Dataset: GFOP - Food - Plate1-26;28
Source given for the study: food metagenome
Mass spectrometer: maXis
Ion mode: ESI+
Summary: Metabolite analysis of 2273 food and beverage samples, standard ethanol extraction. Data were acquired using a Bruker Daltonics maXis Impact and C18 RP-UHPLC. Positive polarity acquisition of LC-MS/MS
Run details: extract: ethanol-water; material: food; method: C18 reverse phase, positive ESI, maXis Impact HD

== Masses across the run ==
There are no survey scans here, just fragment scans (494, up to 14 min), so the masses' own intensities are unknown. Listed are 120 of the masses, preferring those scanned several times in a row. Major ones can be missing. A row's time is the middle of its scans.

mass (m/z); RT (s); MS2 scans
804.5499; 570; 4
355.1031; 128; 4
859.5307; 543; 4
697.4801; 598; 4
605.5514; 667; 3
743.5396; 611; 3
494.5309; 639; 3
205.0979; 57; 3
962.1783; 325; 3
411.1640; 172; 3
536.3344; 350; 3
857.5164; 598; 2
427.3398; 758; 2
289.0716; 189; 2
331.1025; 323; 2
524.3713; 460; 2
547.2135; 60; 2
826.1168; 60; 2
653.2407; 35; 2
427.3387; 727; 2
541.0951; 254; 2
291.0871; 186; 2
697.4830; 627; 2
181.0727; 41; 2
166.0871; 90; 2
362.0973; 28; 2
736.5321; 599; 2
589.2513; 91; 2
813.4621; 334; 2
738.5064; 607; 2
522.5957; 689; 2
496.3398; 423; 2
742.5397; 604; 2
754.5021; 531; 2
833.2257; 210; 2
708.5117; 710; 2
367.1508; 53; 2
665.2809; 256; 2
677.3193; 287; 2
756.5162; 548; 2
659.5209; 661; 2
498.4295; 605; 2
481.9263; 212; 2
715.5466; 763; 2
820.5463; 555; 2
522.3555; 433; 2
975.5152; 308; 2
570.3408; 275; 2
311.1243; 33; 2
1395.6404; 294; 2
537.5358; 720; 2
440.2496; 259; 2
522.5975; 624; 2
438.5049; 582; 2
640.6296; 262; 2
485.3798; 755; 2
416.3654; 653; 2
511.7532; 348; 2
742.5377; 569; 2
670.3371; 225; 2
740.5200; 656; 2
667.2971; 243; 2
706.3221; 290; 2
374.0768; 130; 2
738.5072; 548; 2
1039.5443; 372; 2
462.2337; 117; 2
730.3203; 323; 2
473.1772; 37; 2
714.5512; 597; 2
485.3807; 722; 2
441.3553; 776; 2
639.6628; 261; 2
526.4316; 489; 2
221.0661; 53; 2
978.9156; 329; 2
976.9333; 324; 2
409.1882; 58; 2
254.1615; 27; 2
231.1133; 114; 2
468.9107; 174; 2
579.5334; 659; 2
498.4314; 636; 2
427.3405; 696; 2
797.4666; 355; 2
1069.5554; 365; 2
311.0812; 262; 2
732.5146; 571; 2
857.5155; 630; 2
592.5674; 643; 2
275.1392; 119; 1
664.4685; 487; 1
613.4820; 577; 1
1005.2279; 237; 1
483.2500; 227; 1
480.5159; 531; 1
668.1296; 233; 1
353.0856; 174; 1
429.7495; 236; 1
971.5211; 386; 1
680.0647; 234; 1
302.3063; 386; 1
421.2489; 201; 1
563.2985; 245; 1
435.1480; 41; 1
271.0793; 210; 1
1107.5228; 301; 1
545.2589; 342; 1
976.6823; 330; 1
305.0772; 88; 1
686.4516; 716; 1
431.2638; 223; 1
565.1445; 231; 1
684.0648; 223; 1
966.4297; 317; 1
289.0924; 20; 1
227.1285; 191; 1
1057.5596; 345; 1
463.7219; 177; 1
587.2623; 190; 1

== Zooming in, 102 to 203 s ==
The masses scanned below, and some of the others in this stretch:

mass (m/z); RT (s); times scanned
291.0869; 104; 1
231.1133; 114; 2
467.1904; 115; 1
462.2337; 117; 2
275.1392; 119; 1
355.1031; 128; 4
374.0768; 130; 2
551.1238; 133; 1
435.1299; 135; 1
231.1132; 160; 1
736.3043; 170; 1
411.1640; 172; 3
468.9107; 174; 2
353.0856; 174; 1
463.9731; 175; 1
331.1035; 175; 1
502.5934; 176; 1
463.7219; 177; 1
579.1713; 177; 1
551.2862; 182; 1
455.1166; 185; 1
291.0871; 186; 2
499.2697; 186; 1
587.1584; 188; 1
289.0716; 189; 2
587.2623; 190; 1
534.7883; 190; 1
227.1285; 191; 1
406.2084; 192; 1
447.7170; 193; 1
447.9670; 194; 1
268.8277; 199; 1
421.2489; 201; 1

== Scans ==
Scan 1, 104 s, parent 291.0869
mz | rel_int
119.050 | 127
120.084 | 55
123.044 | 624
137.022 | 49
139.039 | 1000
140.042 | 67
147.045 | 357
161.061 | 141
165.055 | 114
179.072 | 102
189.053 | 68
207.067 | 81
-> C15H14O6, seen as [M+H]+. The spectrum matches epicatechin, Oc1cc(O)c2c(c1)OC(c1ccc(O)c(O)c1)C(O)C2 (MSI level 2). Ambiguous: 3`,4,4`,5,7-Pentahydroxyflavan (Oc1cc(O)c2c(c1)OC(c1ccc(O)c(O)c1)CC2O) fits too. Class: Phenylpropanoids and polyketides / Flavonoids.
Fragment ions:
- m/z 119.050 C8H7O+
- m/z 123.044 C7H7O2+
- m/z 139.039 C7H7O3+
- m/z 147.045 C9H7O2+
- m/z 161.061 C10H9O2+
- m/z 165.055 C9H9O3+
- m/z 179.072 C10H11O3+
- m/z 207.067 C11H11O4+

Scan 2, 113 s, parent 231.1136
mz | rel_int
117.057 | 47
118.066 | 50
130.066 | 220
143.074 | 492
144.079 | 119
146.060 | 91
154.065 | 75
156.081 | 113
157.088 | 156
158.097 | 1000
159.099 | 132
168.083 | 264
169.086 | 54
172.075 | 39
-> Tetrahydroharman-3-carboxylic acid, C13H14N2O2, [M+H]+, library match (level 2). SMILES CC1NC(C(=O)O)Cc2c1[nH]c1ccccc21. Compound class: Alkaloids and derivatives > Harmala alkaloids.
Fragment ions:
- m/z 118.066 C8H8N+
- m/z 130.066 C9H8N+ indolylmethyl (quinolinium)
- m/z 143.074 C10H9N+•
- m/z 146.060 C9H8NO+
- m/z 156.081 C11H10N+
- m/z 157.088 C11H11N+•
- m/z 158.097 C11H12N+

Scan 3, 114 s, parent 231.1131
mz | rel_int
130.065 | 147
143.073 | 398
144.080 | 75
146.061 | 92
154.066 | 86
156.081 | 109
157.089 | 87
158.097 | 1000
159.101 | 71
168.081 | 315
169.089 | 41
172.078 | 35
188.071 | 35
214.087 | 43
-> [M+H]+, C13H14N2O2, CC1NC(C(=O)O)Cc2c1[nH]c1ccccc21, Tetrahydroharman-3-carboxylic acid [level 2]. Belongs to Harmala alkaloids.
Fragment ions:
- m/z 130.065 C9H8N+ indolylmethyl (quinolinium)
- m/z 143.073 C10H9N+•
- m/z 146.061 C9H8NO+
- m/z 154.066 C11H8N+
- m/z 156.081 C11H10N+
- m/z 158.097 C11H12N+
- m/z 168.081 C12H10N+
- m/z 188.071 C11H10NO2+
- m/z 214.087 C13H12NO2+

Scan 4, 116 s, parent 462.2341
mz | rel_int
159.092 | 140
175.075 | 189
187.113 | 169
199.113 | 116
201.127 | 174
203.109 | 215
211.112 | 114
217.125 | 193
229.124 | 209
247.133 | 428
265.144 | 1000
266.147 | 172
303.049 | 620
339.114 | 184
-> Likely formula C21H32O10 ([M+NH4]+, ion C21H36NO10+). This scan alone may not settle the call.
Fragment ions:
- m/z 187.113 C13H15O+
- m/z 199.113 C14H15O+
- m/z 201.127 C14H17O+
- m/z 211.112 C15H15O+
- m/z 229.124 C15H17O2+
- m/z 247.133 C15H19O3+
- m/z 265.144 C15H21O4+
Chance of each structure for C21H32O10 [M+NH4]+:
- dihydrophaseic acid 4-O-glucoside, CC(C=CC1(O)C2(C)COC1(C)CC(OC1OC(CO)C(O)C(O)C1O)C2)=CC(=O)O (0.22)
- something else (0.78)

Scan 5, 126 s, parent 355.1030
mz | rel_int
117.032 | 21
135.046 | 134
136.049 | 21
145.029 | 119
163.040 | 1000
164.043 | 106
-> Chlorogenic Acid, C16H18O9, [M+H]+, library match (level 2). SMILES O=C(C=Cc1ccc(O)c(O)c1)OC1CC(O)(C(=O)O)CC(O)C1O Alternative with the same formula: Cryptochlorogenic acid (O=C(C=Cc1ccc(O)c(O)c1)OC1C(O)CC(O)(C(=O)O)CC1O). (Organic oxygen compounds / Organooxygen compounds).
Fragment ions:
- m/z 145.029 C9H5O2+
- m/z 163.040 C9H7O3+

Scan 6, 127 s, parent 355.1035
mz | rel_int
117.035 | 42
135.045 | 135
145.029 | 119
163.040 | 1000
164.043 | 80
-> [M+H]+, C16H18O9, C1(O)C(O)CC(O)(C(=O)O)CC1OC(=O)C=Cc1ccc(O)c(O)c1, Chlorogenic Acid [level 2] The spectrum does not separate it from Cryptochlorogenic acid (O=C(C=Cc1ccc(O)c(O)c1)OC1C(O)CC(O)(C(=O)O)CC1O). (Organooxygen compounds).
Fragment ions:
- m/z 117.035 C8H5O+
- m/z 135.045 C8H7O2+
- m/z 145.029 C9H5O2+
- m/z 163.040 C9H7O3+

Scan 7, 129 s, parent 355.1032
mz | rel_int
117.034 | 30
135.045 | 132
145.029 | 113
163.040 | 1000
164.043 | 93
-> Putatively Chlorogenic Acid (C16H18O9, [M+H]+): O=C(C=Cc1ccc(O)c(O)c1)OC1CC(O)(C(=O)O)CC(O)C1O Alternative with the same formula: Cryptochlorogenic acid (O=C(C=Cc1ccc(O)c(O)c1)OC1C(O)CC(O)(C(=O)O)CC1O). Compound class: Organooxygen compounds.
Fragment ions:
- m/z 117.034 C8H5O+
- m/z 135.045 C8H7O2+
- m/z 145.029 C9H5O2+
- m/z 163.040 C9H7O3+

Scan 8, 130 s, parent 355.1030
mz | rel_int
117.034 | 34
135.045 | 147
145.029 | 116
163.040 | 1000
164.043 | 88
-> Level 2: Chlorogenic Acid | C16H18O9 | [M+H]+ | C1(O)C(O)CC(O)(C(=O)O)CC1OC(=O)C=Cc1ccc(O)c(O)c1 Could also be Cryptochlorogenic acid (O=C(C=Cc1ccc(O)c(O)c1)OC1C(O)CC(O)(C(=O)O)CC1O). Compound class: Organic oxygen compounds / Organooxygen compounds.
Fragment ions:
- m/z 117.034 C8H5O+
- m/z 135.045 C8H7O2+
- m/z 145.029 C9H5O2+
- m/z 163.040 C9H7O3+

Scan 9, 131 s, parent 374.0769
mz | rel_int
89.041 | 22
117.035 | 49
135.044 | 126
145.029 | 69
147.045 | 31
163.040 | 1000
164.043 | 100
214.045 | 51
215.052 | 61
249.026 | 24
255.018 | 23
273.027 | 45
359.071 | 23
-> No confident formula. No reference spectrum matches.

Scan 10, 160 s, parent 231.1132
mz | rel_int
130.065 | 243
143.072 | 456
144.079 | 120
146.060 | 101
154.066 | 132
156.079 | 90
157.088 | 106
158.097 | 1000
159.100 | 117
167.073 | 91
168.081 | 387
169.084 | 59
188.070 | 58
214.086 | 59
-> [M+H]+ of Tetrahydroharman-3-carboxylic acid (C13H14N2O2); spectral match. CC1NC(C(=O)O)Cc2c1[nH]c1ccccc21. Compound class: Alkaloids and derivatives / Harmala alkaloids.
Fragment ions:
- m/z 130.065 C9H8N+ indolylmethyl (quinolinium)
- m/z 146.060 C9H8NO+
- m/z 154.066 C11H8N+
- m/z 158.097 C11H12N+
- m/z 168.081 C12H10N+

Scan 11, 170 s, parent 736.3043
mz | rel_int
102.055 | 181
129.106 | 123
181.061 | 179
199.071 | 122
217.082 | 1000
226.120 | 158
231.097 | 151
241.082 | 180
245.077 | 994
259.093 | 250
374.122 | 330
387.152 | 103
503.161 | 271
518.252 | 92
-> Small ions: 102.055 C4H8NO2+. No confident formula. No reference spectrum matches.

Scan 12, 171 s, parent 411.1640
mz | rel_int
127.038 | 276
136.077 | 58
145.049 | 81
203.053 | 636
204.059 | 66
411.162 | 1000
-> Likely formula C18H28O9 ([M+Na]+, ion C18H28NaO9+). This scan alone may not settle the call.
Fragment ions:
- m/z 145.049 C6H9O4+
- m/z 203.053 C6H12NaO6+
- m/z 411.162 C18H28NaO9+ (precursor)
Chance of each structure for C18H28O9 [M+Na]+:
- beta-Glucopyranosyl-11-hydroxyjasmonic acid, CC(C=CCC1C(=O)CCC1CC(=O)O)OC1OC(CO)C(O)C(O)C1O (0.08)
- CC=CC(CC1C(=O)CCC1CC(=O)O)OC1OC(CO)C(O)C(O)C1O (0.06)
- something else (0.86)

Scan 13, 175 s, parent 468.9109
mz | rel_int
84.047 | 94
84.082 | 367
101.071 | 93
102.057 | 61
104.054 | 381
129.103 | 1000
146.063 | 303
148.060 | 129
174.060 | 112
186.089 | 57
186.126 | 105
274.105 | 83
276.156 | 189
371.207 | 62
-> Small ions: 129.103 C6H13N2O+, 101.071 C4H9N2O+. No confident formula. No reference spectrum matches.

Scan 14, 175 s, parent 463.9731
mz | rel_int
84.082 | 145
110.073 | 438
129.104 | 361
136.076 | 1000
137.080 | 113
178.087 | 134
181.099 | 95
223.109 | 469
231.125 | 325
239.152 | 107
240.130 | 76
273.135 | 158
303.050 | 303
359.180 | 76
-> Small ions: 129.104 C6H13N2O+. No confident formula. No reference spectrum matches.

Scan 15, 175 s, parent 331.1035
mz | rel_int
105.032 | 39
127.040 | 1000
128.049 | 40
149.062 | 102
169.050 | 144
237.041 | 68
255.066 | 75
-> Tentative composition C14H19O9+.
Fragment ions:
- m/z 127.040 C6H7O3+
- m/z 169.050 C8H9O4+
- m/z 237.041 C11H9O6+

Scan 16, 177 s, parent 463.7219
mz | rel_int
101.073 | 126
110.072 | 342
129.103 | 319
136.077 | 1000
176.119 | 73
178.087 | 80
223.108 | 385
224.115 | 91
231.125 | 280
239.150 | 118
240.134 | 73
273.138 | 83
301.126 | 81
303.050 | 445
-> Small ions: 136.077 C8H10NO+. No confident formula. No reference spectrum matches.

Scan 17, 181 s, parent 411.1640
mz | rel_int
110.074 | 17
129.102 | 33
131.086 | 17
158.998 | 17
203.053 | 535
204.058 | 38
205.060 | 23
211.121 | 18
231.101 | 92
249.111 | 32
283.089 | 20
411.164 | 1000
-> Likely formula C18H28O9 ([M+Na]+, ion C18H28NaO9+).
Fragment ions:
- m/z 203.053 C6H12NaO6+
- m/z 231.101 C12H16NaO3+
- m/z 249.111 C12H18NaO4+
- m/z 411.164 C18H28NaO9+ (precursor)
Chance of each structure for C18H28O9 [M+Na]+:
- beta-Glucopyranosyl-11-hydroxyjasmonic acid, CC(C=CCC1C(=O)CCC1CC(=O)O)OC1OC(CO)C(O)C(O)C1O (0.10)
- CC=CC(CC1C(=O)CCC1CC(=O)O)OC1OC(CO)C(O)C(O)C1O (0.08)
- something else (0.82)

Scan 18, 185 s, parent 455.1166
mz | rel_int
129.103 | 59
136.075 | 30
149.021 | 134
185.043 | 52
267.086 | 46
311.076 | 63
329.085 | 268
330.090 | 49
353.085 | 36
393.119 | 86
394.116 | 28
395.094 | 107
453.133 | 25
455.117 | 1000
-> [M+Na]+ of C18H24O12. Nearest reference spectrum Licoagroside B, Cc1occc(=O)c1OC1OC(COC(=O)CC(C)(O)CC(=O)O)C(O)C(O)C1O; the fit is partial, so an isomer is as likely. Class: Lipids and lipid-like molecules / Saccharolipids.
Fragment ions:
- m/z 149.021 C6H6NaO3+
- m/z 185.043 C6H10NaO5+
- m/z 329.085 C12H18NaO9+
- m/z 353.085 C14H18NaO9+
- m/z 393.119 C17H22NaO9+
- m/z 395.094 C16H20NaO10+
- m/z 455.117 C18H24NaO12+ (precursor)

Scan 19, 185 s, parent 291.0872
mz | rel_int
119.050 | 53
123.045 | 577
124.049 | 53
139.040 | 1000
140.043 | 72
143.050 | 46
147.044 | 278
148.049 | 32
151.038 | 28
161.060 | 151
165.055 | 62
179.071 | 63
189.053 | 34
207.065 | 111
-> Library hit: epicatechin; C15H14O6; [M+H]+; Oc1cc(O)c2c(c1)OC(c1ccc(O)c(O)c1)C(O)C2. The spectrum does not separate it from 3`,4,4`,5,7-Pentahydroxyflavan (Oc1cc(O)c2c(c1)OC(c1ccc(O)c(O)c1)CC2O). Compound class: Phenylpropanoids and polyketides / Flavonoids.
Fragment ions:
- m/z 119.050 C8H7O+
- m/z 123.045 C7H7O2+
- m/z 139.040 C7H7O3+
- m/z 143.050 C10H7O+
- m/z 147.044 C9H7O2+
- m/z 161.060 C10H9O2+
- m/z 165.055 C9H9O3+
- m/z 179.071 C10H11O3+
- m/z 207.065 C11H11O4+

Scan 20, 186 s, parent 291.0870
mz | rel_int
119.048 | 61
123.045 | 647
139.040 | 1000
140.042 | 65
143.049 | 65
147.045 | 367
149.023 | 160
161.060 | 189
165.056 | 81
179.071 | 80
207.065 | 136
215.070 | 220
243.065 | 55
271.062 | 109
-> C15H14O6, seen as [M+H]+. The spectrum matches epicatechin, Oc1cc(O)c2c(c1)OC(c1ccc(O)c(O)c1)C(O)C2 (MSI level 2). Alternative with the same formula: 3`,4,4`,5,7-Pentahydroxyflavan (Oc1cc(O)c2c(c1)OC(c1ccc(O)c(O)c1)CC2O). Compound class: Phenylpropanoids and polyketides > Flavonoids.
Fragment ions:
- m/z 123.045 C7H7O2+
- m/z 139.040 C7H7O3+
- m/z 143.049 C10H7O+
- m/z 147.045 C9H7O2+
- m/z 161.060 C10H9O2+
- m/z 165.056 C9H9O3+
- m/z 179.071 C10H11O3+
- m/z 207.065 C11H11O4+

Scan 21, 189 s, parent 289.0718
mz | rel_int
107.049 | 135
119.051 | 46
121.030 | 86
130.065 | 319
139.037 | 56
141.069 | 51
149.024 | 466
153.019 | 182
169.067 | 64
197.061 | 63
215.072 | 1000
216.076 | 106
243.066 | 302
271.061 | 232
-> Likely Dihydrokaempferol, O=C1c2c(O)cc(O)cc2OC(c2ccc(O)cc2)C1O (C15H12O6, [M+H]+). Likely class: Flavonoids.
Fragment ions:
- m/z 107.049 C7H7O+
- m/z 149.024 C8H5O3+
- m/z 153.019 C7H5O4+
- m/z 197.061 C13H9O2+
- m/z 215.072 C13H11O3+
- m/z 243.066 C14H11O4+
- m/z 271.061 C15H11O5+
Chance of each structure for C15H12O6 [M+H]+:
- Dihydrokaempferol, O=C1c2c(O)cc(O)cc2OC(c2ccc(O)cc2)C1O (0.72)
- something else (0.28)

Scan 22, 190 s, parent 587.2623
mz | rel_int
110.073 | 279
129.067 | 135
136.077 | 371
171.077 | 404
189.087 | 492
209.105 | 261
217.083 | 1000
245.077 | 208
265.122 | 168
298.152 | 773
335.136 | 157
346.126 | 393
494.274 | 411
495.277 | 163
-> Small ions: 171.077 C7H11N2O3+, 136.077 C8H10NO+. No confident formula. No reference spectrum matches.

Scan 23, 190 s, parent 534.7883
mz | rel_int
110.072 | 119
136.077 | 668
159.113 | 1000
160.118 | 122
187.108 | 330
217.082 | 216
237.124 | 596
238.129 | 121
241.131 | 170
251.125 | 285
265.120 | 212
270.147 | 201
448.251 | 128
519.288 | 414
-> Small ions: 136.077 C8H10NO+. No confident formula. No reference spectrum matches.

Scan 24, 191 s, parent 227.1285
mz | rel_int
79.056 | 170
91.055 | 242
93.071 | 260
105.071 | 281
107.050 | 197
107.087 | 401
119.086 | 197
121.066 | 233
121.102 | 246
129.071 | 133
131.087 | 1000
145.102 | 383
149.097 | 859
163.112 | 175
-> 12-hydroxyjasmonic acid, C12H18O4, [M+H]+, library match (level 2). SMILES O=C(O)CC1CCC(=O)C1CC=CCCO. (Lipids and lipid-like molecules > Fatty Acyls).
Fragment ions:
- m/z 91.055 C7H7+
- m/z 93.071 C7H9+
- m/z 105.071 C8H9+
- m/z 107.050 C7H7O+
- m/z 107.087 C8H11+
- m/z 119.086 C9H11+
- m/z 121.066 C8H9O+
- m/z 121.102 C9H13+
- m/z 129.071 C10H9+
- m/z 131.087 C10H11+
- m/z 145.102 C11H13+
- m/z 149.097 C10H13O+
- m/z 163.112 C11H15O+

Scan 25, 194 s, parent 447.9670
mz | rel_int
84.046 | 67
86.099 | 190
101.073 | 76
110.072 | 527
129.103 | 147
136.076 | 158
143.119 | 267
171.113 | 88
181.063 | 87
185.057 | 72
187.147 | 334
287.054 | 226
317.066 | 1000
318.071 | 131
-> Small ions: 143.119 C7H15N2O+, 129.103 C6H13N2O+. No confident formula. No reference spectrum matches.

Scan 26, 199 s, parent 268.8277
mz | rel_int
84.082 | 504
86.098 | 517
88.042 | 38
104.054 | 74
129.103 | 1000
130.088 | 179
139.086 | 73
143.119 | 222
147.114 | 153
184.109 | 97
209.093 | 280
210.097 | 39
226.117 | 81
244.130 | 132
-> No confident formula. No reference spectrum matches.

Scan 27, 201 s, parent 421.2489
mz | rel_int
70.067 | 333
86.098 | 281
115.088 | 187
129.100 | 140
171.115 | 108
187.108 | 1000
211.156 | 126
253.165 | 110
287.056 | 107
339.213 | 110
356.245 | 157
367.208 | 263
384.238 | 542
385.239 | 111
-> Tentative composition C26H33N2O3+.

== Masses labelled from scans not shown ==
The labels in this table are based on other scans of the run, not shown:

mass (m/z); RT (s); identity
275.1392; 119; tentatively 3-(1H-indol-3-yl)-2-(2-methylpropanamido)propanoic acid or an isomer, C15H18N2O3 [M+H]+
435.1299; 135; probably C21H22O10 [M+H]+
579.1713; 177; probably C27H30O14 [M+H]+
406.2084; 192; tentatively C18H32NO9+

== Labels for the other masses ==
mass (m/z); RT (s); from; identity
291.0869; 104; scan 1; putatively epicatechin or an isomer, C15H14O6 [M+H]+
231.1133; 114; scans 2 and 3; putatively Tetrahydroharman-3-carboxylic acid, C13H14N2O2 [M+H]+
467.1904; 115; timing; probably [M+Na]+ of the molecule that gives 462.2337 (C21H32O10)
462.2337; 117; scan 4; probably C21H32O10 [M+NH4]+
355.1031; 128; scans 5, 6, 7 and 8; putatively Chlorogenic Acid or an isomer, C16H18O9 [M+H]+
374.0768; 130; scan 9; no label
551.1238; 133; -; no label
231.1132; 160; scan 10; putatively Tetrahydroharman-3-carboxylic acid, C13H14N2O2 [M+H]+
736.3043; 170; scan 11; no label
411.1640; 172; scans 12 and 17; probably C18H28O9 [M+Na]+
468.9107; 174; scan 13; no label
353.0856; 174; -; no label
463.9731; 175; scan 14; no label
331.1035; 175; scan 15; tentatively C14H19O9+
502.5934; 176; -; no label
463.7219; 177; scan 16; no label
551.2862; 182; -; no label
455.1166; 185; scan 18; tentatively Licoagroside B or an isomer, C18H24O12 [M+Na]+
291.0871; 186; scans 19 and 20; putatively epicatechin or an isomer, C15H14O6 [M+H]+
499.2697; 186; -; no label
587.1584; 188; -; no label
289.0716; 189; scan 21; likely Dihydrokaempferol, C15H12O6 [M+H]+
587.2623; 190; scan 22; no label
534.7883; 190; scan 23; no label
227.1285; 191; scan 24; putatively 12-hydroxyjasmonic acid, C12H18O4 [M+H]+
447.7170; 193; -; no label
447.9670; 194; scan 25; no label
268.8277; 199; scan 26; no label
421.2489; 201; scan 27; tentatively C26H33N2O3+

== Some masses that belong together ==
- At 117 s, 2 masses probably come from one molecule, C21H32O10: 462.2337 [M+NH4]+ and 467.1904 [M+Na]+.